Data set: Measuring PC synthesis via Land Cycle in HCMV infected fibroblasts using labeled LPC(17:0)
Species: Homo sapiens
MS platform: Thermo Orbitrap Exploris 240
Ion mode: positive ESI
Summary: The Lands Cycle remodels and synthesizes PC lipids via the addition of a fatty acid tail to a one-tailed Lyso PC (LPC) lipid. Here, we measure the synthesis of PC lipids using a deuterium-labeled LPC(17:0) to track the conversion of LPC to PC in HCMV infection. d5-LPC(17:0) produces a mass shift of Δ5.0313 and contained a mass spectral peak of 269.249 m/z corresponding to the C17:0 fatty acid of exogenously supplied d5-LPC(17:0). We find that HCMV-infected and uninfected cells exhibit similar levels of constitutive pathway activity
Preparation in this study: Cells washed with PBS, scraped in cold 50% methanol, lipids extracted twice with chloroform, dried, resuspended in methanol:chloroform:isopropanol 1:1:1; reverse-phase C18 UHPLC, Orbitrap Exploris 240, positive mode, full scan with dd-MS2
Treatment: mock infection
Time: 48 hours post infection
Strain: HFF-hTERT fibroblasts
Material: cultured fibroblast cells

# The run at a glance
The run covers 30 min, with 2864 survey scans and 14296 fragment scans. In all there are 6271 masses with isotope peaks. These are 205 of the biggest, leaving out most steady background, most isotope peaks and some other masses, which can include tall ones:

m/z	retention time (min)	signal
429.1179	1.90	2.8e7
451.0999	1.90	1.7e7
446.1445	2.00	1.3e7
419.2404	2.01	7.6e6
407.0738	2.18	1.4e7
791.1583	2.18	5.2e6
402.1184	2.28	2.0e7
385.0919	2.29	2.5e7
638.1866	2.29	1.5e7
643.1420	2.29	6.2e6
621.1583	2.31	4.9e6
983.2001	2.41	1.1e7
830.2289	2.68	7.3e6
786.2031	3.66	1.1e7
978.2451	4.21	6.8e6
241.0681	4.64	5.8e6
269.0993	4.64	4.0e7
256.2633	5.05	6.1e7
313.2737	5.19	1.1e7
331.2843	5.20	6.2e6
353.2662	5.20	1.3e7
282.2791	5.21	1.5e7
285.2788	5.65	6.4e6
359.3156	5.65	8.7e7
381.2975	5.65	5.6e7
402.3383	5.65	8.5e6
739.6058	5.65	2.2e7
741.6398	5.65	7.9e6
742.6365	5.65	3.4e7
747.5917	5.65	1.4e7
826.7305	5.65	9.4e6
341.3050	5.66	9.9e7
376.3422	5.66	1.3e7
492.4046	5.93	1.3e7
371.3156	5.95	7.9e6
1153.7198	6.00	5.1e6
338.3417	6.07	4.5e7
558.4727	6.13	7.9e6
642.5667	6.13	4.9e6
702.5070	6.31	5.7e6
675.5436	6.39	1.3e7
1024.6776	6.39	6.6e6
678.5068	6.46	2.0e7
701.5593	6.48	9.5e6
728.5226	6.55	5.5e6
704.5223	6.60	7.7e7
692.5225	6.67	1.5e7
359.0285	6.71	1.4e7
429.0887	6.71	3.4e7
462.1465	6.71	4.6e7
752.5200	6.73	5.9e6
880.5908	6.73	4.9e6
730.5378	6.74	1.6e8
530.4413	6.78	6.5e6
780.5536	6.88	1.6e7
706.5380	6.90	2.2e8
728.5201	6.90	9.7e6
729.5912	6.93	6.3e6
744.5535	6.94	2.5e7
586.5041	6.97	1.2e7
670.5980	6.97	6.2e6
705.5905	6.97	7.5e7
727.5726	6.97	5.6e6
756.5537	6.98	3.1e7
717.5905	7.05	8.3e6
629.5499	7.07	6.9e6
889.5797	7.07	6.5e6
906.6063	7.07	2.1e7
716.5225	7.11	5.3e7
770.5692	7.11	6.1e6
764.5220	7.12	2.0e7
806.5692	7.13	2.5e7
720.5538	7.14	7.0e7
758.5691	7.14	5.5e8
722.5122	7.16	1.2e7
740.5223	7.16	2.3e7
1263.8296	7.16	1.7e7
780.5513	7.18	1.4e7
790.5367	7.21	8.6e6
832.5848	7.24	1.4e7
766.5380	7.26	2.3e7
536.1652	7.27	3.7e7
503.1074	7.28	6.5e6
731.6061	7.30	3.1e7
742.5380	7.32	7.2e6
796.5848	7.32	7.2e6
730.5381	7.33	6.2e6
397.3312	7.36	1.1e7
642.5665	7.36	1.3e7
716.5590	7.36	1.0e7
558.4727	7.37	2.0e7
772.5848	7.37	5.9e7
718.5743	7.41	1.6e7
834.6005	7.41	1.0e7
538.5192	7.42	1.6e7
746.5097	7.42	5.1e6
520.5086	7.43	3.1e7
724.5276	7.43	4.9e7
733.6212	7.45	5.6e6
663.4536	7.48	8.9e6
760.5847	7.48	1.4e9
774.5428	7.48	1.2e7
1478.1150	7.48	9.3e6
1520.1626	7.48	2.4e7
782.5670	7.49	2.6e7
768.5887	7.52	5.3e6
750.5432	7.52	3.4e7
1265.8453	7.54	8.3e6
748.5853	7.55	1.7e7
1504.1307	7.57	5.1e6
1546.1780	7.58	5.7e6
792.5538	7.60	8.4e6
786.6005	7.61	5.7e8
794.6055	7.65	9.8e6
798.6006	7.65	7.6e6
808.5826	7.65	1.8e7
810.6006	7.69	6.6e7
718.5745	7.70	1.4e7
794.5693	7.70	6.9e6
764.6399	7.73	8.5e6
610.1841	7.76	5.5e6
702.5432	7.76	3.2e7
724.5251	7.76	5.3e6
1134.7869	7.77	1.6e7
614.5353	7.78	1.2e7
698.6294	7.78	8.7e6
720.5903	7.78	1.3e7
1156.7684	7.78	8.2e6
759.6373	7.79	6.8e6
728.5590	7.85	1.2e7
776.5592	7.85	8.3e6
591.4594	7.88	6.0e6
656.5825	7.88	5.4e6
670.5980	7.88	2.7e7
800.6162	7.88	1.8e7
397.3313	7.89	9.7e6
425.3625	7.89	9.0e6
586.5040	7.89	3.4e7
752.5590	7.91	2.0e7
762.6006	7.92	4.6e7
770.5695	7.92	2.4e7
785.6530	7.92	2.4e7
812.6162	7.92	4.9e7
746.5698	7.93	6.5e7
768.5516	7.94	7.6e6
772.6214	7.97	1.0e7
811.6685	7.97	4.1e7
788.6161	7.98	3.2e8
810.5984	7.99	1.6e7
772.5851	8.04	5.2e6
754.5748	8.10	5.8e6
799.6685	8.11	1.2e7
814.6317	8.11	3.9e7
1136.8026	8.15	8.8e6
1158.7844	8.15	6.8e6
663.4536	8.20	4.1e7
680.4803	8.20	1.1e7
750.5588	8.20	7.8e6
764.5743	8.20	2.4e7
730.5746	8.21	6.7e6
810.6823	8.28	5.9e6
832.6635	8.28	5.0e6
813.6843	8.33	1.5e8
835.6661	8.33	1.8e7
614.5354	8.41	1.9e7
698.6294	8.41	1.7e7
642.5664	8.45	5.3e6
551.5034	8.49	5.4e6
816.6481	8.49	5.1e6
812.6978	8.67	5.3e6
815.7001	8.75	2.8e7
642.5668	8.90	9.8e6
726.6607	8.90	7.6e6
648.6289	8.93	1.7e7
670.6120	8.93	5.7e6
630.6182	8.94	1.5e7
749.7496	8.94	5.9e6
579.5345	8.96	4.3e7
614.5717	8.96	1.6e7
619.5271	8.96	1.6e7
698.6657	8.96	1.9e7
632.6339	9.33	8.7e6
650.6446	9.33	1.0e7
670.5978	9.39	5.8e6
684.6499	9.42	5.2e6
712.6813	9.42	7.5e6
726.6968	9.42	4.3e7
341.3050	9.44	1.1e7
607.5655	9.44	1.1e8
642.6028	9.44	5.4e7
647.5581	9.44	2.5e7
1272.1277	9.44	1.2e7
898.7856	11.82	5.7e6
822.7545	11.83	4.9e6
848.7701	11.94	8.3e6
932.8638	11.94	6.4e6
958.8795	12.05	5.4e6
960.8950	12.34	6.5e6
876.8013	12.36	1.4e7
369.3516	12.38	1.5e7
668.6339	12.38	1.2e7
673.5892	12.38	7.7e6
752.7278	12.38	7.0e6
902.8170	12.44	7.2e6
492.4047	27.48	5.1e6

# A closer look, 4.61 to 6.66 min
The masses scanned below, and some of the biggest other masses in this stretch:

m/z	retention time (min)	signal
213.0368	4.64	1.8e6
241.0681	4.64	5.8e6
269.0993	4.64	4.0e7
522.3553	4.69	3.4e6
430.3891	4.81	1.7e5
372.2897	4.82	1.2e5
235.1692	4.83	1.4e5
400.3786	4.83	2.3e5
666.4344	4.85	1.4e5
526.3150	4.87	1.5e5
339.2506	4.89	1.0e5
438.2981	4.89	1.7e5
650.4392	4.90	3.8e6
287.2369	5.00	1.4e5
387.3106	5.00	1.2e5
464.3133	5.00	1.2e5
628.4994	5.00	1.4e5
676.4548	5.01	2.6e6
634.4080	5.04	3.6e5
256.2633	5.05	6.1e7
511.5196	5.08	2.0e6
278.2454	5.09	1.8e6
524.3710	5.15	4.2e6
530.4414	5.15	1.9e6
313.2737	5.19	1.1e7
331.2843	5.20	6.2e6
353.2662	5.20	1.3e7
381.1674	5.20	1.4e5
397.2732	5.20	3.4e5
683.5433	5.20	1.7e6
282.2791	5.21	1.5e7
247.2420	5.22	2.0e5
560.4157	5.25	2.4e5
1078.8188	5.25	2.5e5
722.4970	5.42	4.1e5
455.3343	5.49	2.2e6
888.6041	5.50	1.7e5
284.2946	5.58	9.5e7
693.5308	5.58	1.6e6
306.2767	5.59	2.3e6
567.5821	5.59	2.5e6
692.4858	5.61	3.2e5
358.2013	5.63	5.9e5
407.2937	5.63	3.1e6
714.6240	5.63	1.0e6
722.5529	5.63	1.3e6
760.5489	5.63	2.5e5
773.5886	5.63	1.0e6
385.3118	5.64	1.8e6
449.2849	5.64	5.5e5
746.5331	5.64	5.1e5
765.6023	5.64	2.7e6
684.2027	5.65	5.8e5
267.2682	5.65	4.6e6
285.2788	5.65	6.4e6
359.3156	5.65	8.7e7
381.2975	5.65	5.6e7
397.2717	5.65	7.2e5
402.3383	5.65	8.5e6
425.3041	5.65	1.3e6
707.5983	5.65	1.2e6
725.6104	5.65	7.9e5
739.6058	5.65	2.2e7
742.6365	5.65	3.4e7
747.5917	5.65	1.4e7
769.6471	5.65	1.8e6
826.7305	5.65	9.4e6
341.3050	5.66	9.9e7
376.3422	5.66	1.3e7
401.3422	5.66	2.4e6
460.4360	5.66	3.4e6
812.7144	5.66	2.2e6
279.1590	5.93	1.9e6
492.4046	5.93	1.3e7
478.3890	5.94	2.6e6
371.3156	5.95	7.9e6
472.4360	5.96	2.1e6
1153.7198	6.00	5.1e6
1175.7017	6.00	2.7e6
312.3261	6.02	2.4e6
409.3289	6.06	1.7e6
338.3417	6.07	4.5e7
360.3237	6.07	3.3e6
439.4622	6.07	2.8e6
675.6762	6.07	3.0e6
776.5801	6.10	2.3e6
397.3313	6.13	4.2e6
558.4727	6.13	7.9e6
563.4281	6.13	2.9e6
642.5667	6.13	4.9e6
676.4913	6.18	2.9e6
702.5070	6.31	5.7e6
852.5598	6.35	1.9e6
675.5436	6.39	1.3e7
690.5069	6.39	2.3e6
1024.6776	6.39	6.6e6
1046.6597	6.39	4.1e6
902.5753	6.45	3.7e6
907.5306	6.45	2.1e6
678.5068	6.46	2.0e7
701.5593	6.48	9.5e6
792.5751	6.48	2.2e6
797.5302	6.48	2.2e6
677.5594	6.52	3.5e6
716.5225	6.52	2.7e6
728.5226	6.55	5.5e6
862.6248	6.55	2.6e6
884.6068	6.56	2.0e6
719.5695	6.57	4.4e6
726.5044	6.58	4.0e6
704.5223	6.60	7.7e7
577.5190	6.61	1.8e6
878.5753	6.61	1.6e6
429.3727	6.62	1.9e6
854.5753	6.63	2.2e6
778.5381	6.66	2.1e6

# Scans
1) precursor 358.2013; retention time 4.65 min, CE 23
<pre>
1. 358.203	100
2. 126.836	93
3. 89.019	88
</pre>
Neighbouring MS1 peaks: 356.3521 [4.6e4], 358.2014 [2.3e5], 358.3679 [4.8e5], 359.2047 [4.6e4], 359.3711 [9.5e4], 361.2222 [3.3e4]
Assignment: Tentative composition C21H28NO4+. This scan alone may not settle the call. The spectrum may be mixed.

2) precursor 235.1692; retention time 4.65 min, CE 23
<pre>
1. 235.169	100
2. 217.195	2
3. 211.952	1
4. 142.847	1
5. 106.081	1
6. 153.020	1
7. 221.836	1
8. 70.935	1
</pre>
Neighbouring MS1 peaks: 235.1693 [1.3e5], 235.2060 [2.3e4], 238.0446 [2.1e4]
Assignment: Tentative composition C15H23O2+.

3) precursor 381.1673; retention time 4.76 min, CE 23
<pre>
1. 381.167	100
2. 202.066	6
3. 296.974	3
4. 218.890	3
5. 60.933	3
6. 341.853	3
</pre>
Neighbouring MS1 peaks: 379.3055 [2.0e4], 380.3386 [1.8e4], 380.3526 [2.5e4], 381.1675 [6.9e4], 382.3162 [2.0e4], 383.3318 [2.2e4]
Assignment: Tentative composition C21H26NaO5+. This ion alone may not settle the call.

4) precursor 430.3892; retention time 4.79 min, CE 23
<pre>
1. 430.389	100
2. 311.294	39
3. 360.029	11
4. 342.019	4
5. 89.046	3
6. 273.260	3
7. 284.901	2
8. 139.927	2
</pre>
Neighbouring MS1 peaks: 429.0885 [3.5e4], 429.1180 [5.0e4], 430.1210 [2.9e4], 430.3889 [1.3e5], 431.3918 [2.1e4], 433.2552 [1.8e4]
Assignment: The ion is C25H52NO4+. This scan alone may not settle the call. Confidence 0.90.
Annotated peaks:
311.294 = C20H39O2+
430.389 = C25H52NO4+ precursor

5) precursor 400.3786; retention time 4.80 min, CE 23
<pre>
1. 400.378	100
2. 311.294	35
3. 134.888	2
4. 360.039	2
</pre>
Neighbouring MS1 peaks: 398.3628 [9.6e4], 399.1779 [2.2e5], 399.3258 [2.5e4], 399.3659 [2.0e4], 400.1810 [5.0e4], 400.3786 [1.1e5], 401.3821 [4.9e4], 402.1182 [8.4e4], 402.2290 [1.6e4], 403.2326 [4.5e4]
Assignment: The ion is C24H50NO3+. Confidence 0.97.
Annotated peaks:
311.294 = C20H39O2+ (loss of C4H11NO)
400.378 = C24H50NO3+ precursor
Candidates for C24H50NO3 [M]+, with the chance of each:
2-hydroxyethyl-dimethyl-(2-octadecanoyloxyethyl)azanium, CCCCCCCCCCCCCCCCCC(=O)OCC[N+](C)(C)CCO 0.10
other 0.90

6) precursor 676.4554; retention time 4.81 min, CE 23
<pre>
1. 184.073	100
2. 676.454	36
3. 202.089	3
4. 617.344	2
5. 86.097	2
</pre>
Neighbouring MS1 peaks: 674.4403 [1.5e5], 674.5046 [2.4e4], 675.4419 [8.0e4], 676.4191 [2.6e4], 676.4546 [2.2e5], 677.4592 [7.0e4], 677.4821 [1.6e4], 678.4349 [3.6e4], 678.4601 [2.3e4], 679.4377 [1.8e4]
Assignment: The ion is C35H67NO9P+. Confidence 0.96. Likely class: Glycerophospholipids. This scan alone may not settle the call.
Annotated peaks:
184.073 = C5H15NO4P+
676.454 = C35H67NO9P+ precursor

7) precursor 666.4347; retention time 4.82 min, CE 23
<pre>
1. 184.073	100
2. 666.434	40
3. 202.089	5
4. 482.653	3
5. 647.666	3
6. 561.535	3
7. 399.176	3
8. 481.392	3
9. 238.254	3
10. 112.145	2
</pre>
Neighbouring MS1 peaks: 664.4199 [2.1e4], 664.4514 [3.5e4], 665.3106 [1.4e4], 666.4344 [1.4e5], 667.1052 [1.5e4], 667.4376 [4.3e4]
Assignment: A weak lead: PC 25:1;O2, C33H64NO10P, [M+H]+. Confidence 0.57.
Annotated peaks:
184.073 = C5H15NO4P+
666.434 = C33H65NO10P+ precursor

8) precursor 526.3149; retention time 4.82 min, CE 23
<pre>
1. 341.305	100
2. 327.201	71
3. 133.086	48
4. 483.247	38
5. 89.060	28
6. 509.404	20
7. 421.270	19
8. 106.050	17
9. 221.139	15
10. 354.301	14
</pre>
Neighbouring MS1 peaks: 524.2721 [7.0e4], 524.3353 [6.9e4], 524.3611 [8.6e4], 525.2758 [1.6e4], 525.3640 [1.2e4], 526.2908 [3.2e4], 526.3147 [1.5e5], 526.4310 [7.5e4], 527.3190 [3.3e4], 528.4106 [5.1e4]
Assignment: Probably LPS 18:0, C24H48NO9P, as [M+H]+. Confidence 0.86.
Annotated peaks:
89.060 = C4H9O2+
106.050 = C3H8NO3+
133.086 = C6H13O3+
221.139 = C10H21O5+
341.305 = C21H41O3+
354.301 = C21H40NO3+

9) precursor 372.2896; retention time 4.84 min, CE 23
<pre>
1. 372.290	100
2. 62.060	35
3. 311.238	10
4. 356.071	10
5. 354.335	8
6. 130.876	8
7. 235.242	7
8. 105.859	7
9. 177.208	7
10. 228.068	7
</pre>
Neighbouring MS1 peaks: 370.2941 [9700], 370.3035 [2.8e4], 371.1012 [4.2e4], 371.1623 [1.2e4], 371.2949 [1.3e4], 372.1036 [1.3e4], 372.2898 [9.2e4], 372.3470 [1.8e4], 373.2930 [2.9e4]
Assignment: NAE 22:6, C24H37NO2, [M+H]+; N-acylethanolamine by its class-specific fragments.
Annotated peaks:
62.060 = C2H8NO+
235.242 = C17H31+
311.238 = C22H31O+ (loss of C2H7NO)
372.290 = C24H38NO2+ precursor

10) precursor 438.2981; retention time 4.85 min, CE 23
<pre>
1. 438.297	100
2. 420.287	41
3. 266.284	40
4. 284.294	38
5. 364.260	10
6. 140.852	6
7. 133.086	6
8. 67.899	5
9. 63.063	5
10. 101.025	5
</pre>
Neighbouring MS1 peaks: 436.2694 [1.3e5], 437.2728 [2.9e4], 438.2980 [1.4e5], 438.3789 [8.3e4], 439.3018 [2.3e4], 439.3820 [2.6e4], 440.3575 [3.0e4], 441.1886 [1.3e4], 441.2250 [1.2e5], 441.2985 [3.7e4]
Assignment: [M+H]+ of LPE O-16:1, C21H44NO6P. Confidence 0.91.
Annotated peaks:
266.284 = C18H36N+
284.294 = C18H38NO+
364.260 = C18H39NO4P+ (loss of C3H6O2)
420.287 = C21H43NO5P+ (loss of H2O)
438.297 = C21H45NO6P+ precursor

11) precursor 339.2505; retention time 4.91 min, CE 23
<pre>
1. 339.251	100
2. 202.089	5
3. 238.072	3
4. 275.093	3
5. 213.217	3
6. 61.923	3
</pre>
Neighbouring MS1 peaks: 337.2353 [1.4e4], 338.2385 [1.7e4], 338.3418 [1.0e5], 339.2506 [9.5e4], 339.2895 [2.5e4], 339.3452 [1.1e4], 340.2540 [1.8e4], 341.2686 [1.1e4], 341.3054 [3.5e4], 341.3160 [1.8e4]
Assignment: Tentative composition C18H36NaO4+.

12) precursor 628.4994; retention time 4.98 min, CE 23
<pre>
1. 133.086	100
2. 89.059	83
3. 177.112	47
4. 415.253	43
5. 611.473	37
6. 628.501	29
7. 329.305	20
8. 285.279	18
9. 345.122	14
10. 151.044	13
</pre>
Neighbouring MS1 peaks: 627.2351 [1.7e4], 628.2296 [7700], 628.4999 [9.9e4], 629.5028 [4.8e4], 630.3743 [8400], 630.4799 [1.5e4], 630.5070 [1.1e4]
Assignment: C32H70NO10+; most likely C32H66O10 as [M+NH4]+. No structure assigned. Confidence 0.93. Likely class: Organooxygen compounds.
Annotated peaks:
89.059 = C4H9O2+
133.086 = C6H13O3+
177.112 = C8H17O4+
285.279 = C18H37O2+
329.305 = C20H41O3+
415.253 = C18H39O10+
611.473 = C32H67O10+ (loss of NH3)
628.501 = C32H70NO10+ precursor
Candidates for C32H66O10 [M+NH4]+, with the chance of each:
CCCCCCCCCCCCCCOCCOCCOCCOCCOCCOCCOCCOCCOCCO 0.47
other 0.53

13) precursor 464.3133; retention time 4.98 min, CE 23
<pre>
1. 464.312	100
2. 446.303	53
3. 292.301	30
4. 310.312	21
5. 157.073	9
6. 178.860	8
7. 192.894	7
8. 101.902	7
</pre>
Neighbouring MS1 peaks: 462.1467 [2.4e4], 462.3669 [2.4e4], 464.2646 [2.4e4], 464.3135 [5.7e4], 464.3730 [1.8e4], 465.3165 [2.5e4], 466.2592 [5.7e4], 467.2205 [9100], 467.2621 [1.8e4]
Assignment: [M+H]+ of LPE O-18:2, C23H46NO6P. Confidence 0.91.
Annotated peaks:
292.301 = C20H38N+
446.303 = C23H45NO5P+ (loss of H2O)
464.312 = C23H47NO6P+ precursor

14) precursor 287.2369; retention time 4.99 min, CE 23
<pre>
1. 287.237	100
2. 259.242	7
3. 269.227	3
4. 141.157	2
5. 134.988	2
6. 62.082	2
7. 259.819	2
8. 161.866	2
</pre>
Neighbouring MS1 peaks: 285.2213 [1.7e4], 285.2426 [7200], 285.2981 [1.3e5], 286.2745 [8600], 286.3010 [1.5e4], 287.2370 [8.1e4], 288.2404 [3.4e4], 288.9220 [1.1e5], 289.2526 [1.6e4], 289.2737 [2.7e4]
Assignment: The ion is C20H31O+. Confidence 0.95.
Annotated peaks:
259.242 = C19H31+ (loss of CO)
269.227 = C20H29+ (loss of H2O)
287.237 = C20H31O+ precursor

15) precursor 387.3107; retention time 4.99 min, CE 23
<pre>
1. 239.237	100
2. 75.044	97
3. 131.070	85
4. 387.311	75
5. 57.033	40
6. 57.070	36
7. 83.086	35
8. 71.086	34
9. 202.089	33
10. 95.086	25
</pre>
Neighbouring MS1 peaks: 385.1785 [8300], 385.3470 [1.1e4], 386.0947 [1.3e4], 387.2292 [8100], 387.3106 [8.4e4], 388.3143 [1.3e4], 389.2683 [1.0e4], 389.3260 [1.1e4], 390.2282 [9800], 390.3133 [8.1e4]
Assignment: Tentative composition C22H43O5+.
Annotated peaks:
57.033 = C3H5O+
57.070 = C4H9+
71.086 = C5H11+
75.044 = C3H7O2+
83.086 = C6H11+
95.086 = C7H11+
131.070 = C6H11O3+
239.237 = C16H31O+
387.311 = C22H43O5+ precursor

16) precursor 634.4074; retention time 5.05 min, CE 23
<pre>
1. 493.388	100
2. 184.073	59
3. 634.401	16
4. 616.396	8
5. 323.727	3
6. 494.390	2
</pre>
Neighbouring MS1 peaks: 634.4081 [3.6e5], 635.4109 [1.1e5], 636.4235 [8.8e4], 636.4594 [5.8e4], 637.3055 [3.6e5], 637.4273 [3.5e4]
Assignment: The ion is C32H61NO9P+. Confidence 0.98. Likely class: Glycerophospholipids.
Annotated peaks:
184.073 = C5H15NO4P+
493.388 = C30H53O5+
616.396 = C32H59NO8P+ (loss of H2O)
634.401 = C32H61NO9P+ precursor

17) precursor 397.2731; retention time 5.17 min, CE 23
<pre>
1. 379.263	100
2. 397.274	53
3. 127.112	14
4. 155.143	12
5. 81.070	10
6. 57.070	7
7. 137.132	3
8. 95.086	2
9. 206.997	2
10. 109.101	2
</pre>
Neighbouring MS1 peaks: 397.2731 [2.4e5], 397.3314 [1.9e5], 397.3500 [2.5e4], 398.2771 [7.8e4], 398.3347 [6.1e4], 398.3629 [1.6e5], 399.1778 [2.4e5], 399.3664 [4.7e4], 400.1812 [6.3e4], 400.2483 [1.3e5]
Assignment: The ion is best explained as C26H37O3+.
Annotated peaks:
57.070 = C4H9+
81.070 = C6H9+
127.112 = C8H15O+
155.143 = C10H19O+
379.263 = C26H35O2+ (loss of H2O)
397.274 = C26H37O3+ precursor

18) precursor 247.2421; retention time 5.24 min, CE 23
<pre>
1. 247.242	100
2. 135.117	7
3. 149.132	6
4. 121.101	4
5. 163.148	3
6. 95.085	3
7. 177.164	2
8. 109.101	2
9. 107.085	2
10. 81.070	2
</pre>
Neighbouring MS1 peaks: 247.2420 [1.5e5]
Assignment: The ion is C18H31+. Confidence 1.00.
Annotated peaks:
81.070 = C6H9+
95.085 = C7H11+
107.085 = C8H11+
109.101 = C8H13+
121.101 = C9H13+
135.117 = C10H15+
149.132 = C11H17+ (loss of C7H14)
163.148 = C12H19+ (loss of C6H12)
177.164 = C13H21+ (loss of C5H10)
247.242 = C18H31+ precursor

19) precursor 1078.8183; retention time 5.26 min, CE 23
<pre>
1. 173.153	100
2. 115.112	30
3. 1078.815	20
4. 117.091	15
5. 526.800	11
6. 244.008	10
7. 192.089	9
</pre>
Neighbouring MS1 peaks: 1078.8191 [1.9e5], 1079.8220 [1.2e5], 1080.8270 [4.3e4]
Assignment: Formula: undetermined. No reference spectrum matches.

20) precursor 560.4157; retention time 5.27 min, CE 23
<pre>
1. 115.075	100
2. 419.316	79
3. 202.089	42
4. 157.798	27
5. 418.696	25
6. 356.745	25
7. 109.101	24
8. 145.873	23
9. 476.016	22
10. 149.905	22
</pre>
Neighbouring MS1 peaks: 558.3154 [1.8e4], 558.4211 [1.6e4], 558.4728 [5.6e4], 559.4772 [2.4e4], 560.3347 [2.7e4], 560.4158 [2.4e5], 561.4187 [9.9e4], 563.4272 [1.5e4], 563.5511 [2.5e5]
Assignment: Formula: undetermined. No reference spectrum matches.

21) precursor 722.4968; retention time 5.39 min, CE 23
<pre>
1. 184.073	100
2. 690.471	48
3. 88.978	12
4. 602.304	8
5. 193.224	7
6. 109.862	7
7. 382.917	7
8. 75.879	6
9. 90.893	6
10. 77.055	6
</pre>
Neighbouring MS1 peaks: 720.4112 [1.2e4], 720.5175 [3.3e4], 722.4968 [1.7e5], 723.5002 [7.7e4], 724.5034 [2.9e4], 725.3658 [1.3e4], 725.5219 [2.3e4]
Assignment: The ion is C37H73NO10P+. Confidence 0.98. Likely class: Glycerophospholipids.
Annotated peaks:
184.073 = C5H15NO4P+
690.471 = C36H69NO9P+ (loss of CH4O)

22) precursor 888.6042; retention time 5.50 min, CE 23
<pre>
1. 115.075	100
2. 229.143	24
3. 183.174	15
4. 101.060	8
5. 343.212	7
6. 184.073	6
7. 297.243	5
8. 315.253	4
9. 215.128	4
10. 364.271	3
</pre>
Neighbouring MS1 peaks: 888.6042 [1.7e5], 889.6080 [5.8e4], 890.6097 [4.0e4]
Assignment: Formula: undetermined. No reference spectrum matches.

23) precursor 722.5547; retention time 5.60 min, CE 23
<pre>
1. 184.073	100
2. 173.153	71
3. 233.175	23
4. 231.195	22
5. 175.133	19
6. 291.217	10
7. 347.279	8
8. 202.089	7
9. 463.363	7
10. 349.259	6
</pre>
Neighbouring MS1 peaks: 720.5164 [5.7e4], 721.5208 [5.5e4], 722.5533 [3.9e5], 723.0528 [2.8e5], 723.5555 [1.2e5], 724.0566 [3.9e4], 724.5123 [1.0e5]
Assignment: Likely multiply charged ion. This ion alone may not settle the call. Confidence 0.90.

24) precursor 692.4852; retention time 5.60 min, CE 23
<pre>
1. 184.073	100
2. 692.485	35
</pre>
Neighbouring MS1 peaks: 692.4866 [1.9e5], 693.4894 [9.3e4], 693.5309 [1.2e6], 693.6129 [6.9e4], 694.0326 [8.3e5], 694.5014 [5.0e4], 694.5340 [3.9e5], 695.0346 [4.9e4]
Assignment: Tentative composition C36H71NO9P+. This scan alone may not settle the call. Confidence 0.81.
Annotated peaks:
184.073 = C5H15NO4P+
692.485 = C36H71NO9P+ precursor

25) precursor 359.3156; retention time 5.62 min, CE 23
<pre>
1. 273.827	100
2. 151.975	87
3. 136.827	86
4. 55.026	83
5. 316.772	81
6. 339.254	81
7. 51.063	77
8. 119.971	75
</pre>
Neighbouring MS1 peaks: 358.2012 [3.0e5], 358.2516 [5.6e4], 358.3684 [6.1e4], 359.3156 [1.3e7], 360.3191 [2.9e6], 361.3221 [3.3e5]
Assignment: Tentative composition C21H43O4+. Much of the strong signal is not assigned to this ion.

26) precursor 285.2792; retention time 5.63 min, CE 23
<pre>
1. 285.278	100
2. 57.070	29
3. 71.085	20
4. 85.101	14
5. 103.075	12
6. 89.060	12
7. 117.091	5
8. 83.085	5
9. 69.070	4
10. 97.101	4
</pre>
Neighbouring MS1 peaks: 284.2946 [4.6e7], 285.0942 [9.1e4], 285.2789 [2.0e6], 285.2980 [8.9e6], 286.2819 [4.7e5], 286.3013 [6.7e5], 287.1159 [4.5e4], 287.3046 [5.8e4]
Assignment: [M+H]+ of C18H36O2; a weak lead is stearic acid, CCCCCCCCCCCCCCCCCC(=O)O or something close to it. Confidence 0.51. Likely class: Fatty Acyls. The spectrum may be mixed.
Annotated peaks:
57.070 = C4H9+
69.070 = C5H9+
71.085 = C5H11+
83.085 = C6H11+
85.101 = C6H13+
97.101 = C7H13+
103.075 = C5H11O2+
117.091 = C6H13O2+
285.278 = C18H37O2+ precursor

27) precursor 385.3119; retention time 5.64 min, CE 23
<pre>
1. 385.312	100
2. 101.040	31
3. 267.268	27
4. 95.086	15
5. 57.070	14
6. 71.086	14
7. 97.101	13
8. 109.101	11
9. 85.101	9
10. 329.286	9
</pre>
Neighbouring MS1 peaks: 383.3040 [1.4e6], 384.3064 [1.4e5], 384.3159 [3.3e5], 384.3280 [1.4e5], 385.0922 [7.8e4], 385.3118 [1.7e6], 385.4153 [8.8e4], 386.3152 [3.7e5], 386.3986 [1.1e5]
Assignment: Formula: undetermined. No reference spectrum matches.

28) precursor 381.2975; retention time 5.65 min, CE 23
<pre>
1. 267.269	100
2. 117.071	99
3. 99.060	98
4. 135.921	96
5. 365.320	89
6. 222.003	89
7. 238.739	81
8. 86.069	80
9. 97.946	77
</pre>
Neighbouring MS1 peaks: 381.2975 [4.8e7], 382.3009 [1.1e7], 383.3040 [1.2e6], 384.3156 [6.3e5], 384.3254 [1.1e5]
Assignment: Elutes with scan 25, and the two masses fit one molecule, C21H42O4, as [M+H]+ there and [M+Na]+ here. So this ion is probably C21H42NaO4+.

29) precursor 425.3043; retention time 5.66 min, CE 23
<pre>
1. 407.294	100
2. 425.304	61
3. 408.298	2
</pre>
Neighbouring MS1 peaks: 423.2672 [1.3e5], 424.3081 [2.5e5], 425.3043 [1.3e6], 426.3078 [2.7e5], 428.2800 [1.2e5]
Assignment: Tentative composition C28H41O3+. This scan alone may not settle the call. Confidence 0.90.
Annotated peaks:
407.294 = C28H39O2+ (loss of H2O)
425.304 = C28H41O3+ precursor
Candidates for C28H40O3 [M+H]+, with the chance of each:
9alpha,11alpha-dihydroxyergosta-4,6,8(14),22-tetraen-3-one, CC(C)C(C)C=CC(C)C1CCC2=C3C=CC4=CC(=O)CCC4(C)C3(O)C(O)CC21C 0.12
9alpha,15alpha-dihydroxyergosta-4,6,8(14),22-tetraene-3-one, CC(C)C(C)C=CC(C)C1CC(O)C2=C3C=CC4=CC(=O)CCC4(C)C3(O)CCC21C 0.05
other 0.83

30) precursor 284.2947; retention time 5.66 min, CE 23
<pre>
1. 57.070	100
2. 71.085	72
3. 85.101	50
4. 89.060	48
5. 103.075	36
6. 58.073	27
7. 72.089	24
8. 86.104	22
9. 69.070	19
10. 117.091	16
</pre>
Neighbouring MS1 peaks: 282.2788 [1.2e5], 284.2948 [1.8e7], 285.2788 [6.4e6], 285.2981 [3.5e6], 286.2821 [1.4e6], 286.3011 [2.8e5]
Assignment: The ion is C18H38NO+. Confidence 0.98.
Annotated peaks:
57.070 = C4H9+
69.070 = C5H9+
71.085 = C5H11+
85.101 = C6H13+

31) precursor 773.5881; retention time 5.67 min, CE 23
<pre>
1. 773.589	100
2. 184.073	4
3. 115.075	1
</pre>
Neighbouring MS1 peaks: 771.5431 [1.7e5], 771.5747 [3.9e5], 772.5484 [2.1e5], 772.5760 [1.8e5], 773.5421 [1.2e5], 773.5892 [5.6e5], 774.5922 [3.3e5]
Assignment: Tentative composition C43H83NO8P+.

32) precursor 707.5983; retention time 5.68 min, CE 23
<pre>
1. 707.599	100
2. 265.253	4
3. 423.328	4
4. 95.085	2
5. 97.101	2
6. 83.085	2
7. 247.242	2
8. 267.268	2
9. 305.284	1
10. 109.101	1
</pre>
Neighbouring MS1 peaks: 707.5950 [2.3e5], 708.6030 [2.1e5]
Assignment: Formula: undetermined. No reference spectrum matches.

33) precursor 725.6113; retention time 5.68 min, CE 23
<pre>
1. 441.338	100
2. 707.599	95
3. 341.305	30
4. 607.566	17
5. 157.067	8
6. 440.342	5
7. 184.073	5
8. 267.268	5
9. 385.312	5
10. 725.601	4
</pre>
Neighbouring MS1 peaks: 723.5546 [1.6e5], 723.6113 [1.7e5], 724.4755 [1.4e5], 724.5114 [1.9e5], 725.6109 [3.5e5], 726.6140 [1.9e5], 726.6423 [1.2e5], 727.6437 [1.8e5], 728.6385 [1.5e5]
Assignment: Mass differences fit H2O to 707.599. Ranked ion formulas (unconfirmed): C44H85O5S+, score 0.16. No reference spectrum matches.

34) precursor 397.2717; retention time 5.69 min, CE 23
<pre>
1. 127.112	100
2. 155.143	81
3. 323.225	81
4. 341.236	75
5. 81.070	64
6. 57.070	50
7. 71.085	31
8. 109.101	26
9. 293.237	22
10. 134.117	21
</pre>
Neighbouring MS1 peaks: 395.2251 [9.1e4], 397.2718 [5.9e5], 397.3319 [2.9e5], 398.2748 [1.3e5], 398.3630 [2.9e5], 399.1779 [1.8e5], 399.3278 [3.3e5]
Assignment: Comes out with scan 25, and the two masses fit one molecule, C21H42O4, as [M+H]+ there and [M+K]+ here. So this ion is probably C21H42KO4+.
Annotated peaks:
57.070 = C4H9+
71.085 = C5H11+
81.070 = C6H9+
109.101 = C8H13+
127.112 = C8H15O+
155.143 = C10H19O+

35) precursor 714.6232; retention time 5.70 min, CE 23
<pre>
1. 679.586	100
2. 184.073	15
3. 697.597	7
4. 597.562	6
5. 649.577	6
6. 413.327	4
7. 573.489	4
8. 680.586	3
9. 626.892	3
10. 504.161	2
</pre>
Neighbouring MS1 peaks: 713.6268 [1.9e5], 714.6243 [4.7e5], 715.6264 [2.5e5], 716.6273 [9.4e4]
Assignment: C42H84NO7+; most likely C42H80O7 as [M+NH4]+. No structure assigned. Confidence 0.90.
Annotated peaks:
413.327 = C24H45O5+
597.562 = C41H73O2+
649.577 = C41H77O5+
679.586 = C42H79O6+ (loss of H2O + NH3)
697.597 = C42H81O7+ (loss of NH3)

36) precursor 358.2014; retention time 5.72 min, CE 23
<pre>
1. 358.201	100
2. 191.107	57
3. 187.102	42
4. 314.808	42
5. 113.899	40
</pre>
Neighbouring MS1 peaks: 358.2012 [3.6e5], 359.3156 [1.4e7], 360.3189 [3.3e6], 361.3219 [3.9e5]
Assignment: The ion is C21H28NO4+.

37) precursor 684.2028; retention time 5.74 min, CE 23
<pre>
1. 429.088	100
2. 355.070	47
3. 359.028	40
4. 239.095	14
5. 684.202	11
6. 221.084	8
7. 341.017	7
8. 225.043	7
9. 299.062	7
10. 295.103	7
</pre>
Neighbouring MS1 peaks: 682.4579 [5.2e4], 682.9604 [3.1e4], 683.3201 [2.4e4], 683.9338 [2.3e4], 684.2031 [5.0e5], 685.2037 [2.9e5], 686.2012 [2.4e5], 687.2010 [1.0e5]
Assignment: Likely siloxane background ion. Confidence 0.95.

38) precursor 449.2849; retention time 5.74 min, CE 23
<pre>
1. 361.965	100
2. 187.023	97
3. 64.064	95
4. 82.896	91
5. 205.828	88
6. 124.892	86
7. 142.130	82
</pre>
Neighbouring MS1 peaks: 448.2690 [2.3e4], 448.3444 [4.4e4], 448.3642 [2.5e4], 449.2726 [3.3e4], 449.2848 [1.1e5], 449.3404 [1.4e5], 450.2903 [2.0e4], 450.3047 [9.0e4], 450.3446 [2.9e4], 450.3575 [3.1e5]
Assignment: Tentative composition C20H38N6NaO4+. The spectrum may be mixed.

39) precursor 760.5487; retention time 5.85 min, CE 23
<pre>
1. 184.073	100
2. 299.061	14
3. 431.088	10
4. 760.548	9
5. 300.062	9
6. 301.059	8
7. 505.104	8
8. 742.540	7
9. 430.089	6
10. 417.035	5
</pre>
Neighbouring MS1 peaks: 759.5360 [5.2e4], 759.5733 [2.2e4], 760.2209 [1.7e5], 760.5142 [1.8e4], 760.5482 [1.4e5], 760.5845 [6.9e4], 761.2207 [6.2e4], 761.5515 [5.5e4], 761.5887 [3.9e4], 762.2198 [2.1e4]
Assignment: Tentative composition C41H79NO9P+. The spectrum may be mixed.
Annotated peaks:
184.073 = C5H15NO4P+
300.062 = C12H15NO6P+
742.540 = C41H77NO8P+ (loss of H2O)
760.548 = C41H79NO9P+ precursor

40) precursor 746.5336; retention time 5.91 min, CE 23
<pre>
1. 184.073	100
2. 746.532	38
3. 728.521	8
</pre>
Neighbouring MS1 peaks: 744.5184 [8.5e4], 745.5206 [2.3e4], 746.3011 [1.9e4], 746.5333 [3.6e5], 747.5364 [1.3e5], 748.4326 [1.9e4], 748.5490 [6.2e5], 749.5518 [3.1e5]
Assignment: C40H77NO9P+; most likely C40H76NO9P as [M+H]+. No structure assigned. Confidence 0.84. Likely class: Glycerophospholipids.
Annotated peaks:
184.073 = C5H15NO4P+
728.521 = C40H75NO8P+ (loss of H2O)
746.532 = C40H77NO9P+ precursor

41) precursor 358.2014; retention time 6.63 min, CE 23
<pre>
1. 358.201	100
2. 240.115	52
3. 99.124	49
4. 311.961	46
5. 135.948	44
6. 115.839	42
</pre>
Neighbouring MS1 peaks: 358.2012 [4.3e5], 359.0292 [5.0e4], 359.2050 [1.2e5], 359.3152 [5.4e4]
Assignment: Tentative composition C21H28NO4+.

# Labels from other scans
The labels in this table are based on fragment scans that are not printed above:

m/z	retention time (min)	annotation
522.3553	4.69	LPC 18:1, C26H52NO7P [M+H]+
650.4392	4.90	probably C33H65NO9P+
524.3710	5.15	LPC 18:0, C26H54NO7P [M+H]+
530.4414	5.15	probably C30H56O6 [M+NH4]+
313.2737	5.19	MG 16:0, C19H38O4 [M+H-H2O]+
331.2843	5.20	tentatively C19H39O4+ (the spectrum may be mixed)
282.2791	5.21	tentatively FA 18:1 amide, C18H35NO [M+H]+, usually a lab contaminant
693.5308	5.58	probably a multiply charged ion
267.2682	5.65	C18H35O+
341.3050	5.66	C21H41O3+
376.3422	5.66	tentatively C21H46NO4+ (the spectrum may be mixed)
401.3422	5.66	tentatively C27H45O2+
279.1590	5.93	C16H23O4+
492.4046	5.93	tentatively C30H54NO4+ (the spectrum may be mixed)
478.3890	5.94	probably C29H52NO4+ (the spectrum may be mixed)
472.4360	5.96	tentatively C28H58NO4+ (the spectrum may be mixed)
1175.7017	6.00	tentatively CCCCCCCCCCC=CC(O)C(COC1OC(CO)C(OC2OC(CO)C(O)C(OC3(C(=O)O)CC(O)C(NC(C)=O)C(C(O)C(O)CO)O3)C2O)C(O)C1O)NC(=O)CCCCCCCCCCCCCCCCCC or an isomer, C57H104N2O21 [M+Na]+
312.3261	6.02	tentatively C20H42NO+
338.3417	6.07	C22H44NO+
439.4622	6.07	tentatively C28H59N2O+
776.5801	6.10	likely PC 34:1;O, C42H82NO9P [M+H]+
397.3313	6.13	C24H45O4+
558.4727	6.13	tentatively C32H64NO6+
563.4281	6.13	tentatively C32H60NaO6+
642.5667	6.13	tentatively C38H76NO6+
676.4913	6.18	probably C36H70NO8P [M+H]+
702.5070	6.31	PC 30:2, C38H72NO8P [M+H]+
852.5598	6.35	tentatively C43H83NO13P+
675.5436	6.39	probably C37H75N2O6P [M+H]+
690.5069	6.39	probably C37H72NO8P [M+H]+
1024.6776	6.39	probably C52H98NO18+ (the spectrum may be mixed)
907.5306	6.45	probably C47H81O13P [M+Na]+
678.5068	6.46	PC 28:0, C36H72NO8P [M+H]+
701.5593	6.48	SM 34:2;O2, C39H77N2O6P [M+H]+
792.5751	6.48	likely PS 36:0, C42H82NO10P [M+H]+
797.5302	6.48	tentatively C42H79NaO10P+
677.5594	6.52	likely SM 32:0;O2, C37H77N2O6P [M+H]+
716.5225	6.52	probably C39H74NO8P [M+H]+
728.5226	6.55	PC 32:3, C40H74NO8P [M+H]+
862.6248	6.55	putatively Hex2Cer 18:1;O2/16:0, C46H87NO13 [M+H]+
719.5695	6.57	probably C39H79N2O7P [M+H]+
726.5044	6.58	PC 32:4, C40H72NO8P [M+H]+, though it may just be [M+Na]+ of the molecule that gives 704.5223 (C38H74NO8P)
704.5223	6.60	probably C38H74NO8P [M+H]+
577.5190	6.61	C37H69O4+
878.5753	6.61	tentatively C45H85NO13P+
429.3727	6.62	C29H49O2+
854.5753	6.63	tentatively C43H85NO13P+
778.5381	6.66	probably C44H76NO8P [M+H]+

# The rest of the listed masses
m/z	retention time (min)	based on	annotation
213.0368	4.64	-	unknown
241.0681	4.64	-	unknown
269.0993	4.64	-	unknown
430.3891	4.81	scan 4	probably C25H52NO4+
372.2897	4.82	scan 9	NAE 22:6, C24H37NO2 [M+H]+
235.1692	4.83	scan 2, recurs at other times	tentatively C15H23O2+ (perhaps background, or a peak's tail)
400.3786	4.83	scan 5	C24H50NO3+
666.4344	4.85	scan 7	tentatively PC 25:1;O2, C33H64NO10P [M+H]+
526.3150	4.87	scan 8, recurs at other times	likely LPS 18:0, C24H48NO9P [M+H]+ (perhaps background, or a peak's tail)
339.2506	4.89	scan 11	tentatively C18H36NaO4+
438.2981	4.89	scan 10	LPE O-16:1, C21H44NO6P [M+H]+
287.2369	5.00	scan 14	C20H31O+
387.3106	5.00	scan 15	tentatively C22H43O5+
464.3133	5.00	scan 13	LPE O-18:2, C23H46NO6P [M+H]+
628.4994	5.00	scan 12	probably C32H66O10 [M+NH4]+
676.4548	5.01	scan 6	probably C35H67NO9P+
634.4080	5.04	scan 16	C32H61NO9P+
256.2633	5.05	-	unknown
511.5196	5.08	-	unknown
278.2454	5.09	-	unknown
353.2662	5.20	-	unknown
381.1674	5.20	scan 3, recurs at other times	tentatively C21H26NaO5+ (perhaps background, or a peak's tail)
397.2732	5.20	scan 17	C26H37O3+
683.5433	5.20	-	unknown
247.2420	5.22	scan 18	C18H31+
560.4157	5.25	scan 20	unknown
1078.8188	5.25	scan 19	unknown
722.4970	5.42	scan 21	C37H73NO10P+
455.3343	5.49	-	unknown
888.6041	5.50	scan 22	unknown
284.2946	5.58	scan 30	C18H38NO+, which with 306.2767 and 567.5821 fits [M+H]+ of C18H37NO
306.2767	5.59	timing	probably [M+Na]+ of the molecule that gives 284.2946 (C18H37NO)
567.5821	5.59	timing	probably [2M+H]+ of the molecule that gives 284.2946 (C18H37NO)
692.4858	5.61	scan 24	tentatively C36H71NO9P+
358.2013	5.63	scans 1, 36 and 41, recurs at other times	tentatively C21H28NO4+ (the spectrum may be mixed) (perhaps background, or a peak's tail)
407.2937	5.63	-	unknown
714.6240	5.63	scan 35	probably C42H80O7 [M+NH4]+
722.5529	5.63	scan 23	probably a multiply charged ion
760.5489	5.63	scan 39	tentatively C41H79NO9P+ (the spectrum may be mixed)
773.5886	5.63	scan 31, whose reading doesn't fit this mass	unknown
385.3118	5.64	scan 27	unknown
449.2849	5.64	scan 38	tentatively C20H38N6NaO4+ (the spectrum may be mixed)
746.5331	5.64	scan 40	probably C40H76NO9P [M+H]+
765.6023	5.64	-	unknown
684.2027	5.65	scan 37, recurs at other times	probably a siloxane background ion (perhaps background, or a peak's tail)
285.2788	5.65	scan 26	tentatively stearic acid or an isomer, C18H36O2 [M+H]+ (the spectrum may be mixed)
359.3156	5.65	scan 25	tentatively C21H43O4+ (the spectrum may be mixed), which with 381.2975, 397.2717 and 739.6058 fits [M+H]+ of C21H42O4
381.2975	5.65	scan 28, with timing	probably [M+Na]+ of the molecule that gives 359.3156 (tentatively C21H42O4)
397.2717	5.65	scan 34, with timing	probably [M+K]+ of the molecule that gives 359.3156 (tentatively C21H42O4)
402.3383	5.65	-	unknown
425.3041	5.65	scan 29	tentatively C28H41O3+
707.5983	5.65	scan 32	unknown
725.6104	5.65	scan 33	unknown
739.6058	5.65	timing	probably [2M+Na]+ of the molecule that gives 359.3156 (tentatively C21H42O4)
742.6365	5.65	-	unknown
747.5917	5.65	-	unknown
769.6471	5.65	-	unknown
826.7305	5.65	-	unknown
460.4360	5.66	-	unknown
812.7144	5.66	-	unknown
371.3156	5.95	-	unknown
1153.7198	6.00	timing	probably [M+H]+ of the molecule that gives 1175.7017 (C57H104N2O21)
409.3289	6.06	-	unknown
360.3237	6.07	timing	probably [M+Na]+ of the molecule that gives 338.3417 (C22H43NO)
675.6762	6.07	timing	probably [2M+H]+ of the molecule that gives 338.3417 (C22H43NO)
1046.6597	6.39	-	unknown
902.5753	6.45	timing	probably [M+NH4]+ of the molecule that gives 907.5306 (C47H81O13P)
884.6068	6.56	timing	probably [M+Na]+ of the molecule that gives 862.6248 (putatively Hex2Cer 18:1;O2/16:0)

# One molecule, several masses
- At 5.58 min, 3 masses probably come from one molecule, C18H37NO: 284.2946 [M+H]+, 306.2767 [M+Na]+ and 567.5821 [2M+H]+.
- At 5.65 min, 4 masses probably come from one molecule, C21H42O4: 359.3156 [M+H]+, 381.2975 [M+Na]+, 397.2717 [M+K]+ and 739.6058 [2M+Na]+.
- At 6.00 min, 2 masses probably come from one molecule, tentatively CCCCCCCCCCC=CC(O)C(COC1OC(CO)C(OC2OC(CO)C(O)C(OC3(C(=O)O)CC(O)C(NC(C)=O)C(C(O)C(O)CO)O3)C2O)C(O)C1O)NC(=O)CCCCCCCCCCCCCCCCCC or an isomer (C57H104N2O21): 1175.7017 [M+Na]+ and 1153.7198 [M+H]+.
- At 6.07 min, 3 masses probably come from one molecule, C22H43NO: 338.3417 [M+H]+, 360.3237 [M+Na]+ and 675.6762 [2M+H]+.
- At 6.45 min, 2 masses probably come from one molecule, C47H81O13P: 907.5306 [M+Na]+ and 902.5753 [M+NH4]+.
- At 6.55 min, 2 masses probably come from one molecule, putatively Hex2Cer 18:1;O2/16:0 (C46H87NO13): 862.6248 [M+H]+ and 884.6068 [M+Na]+.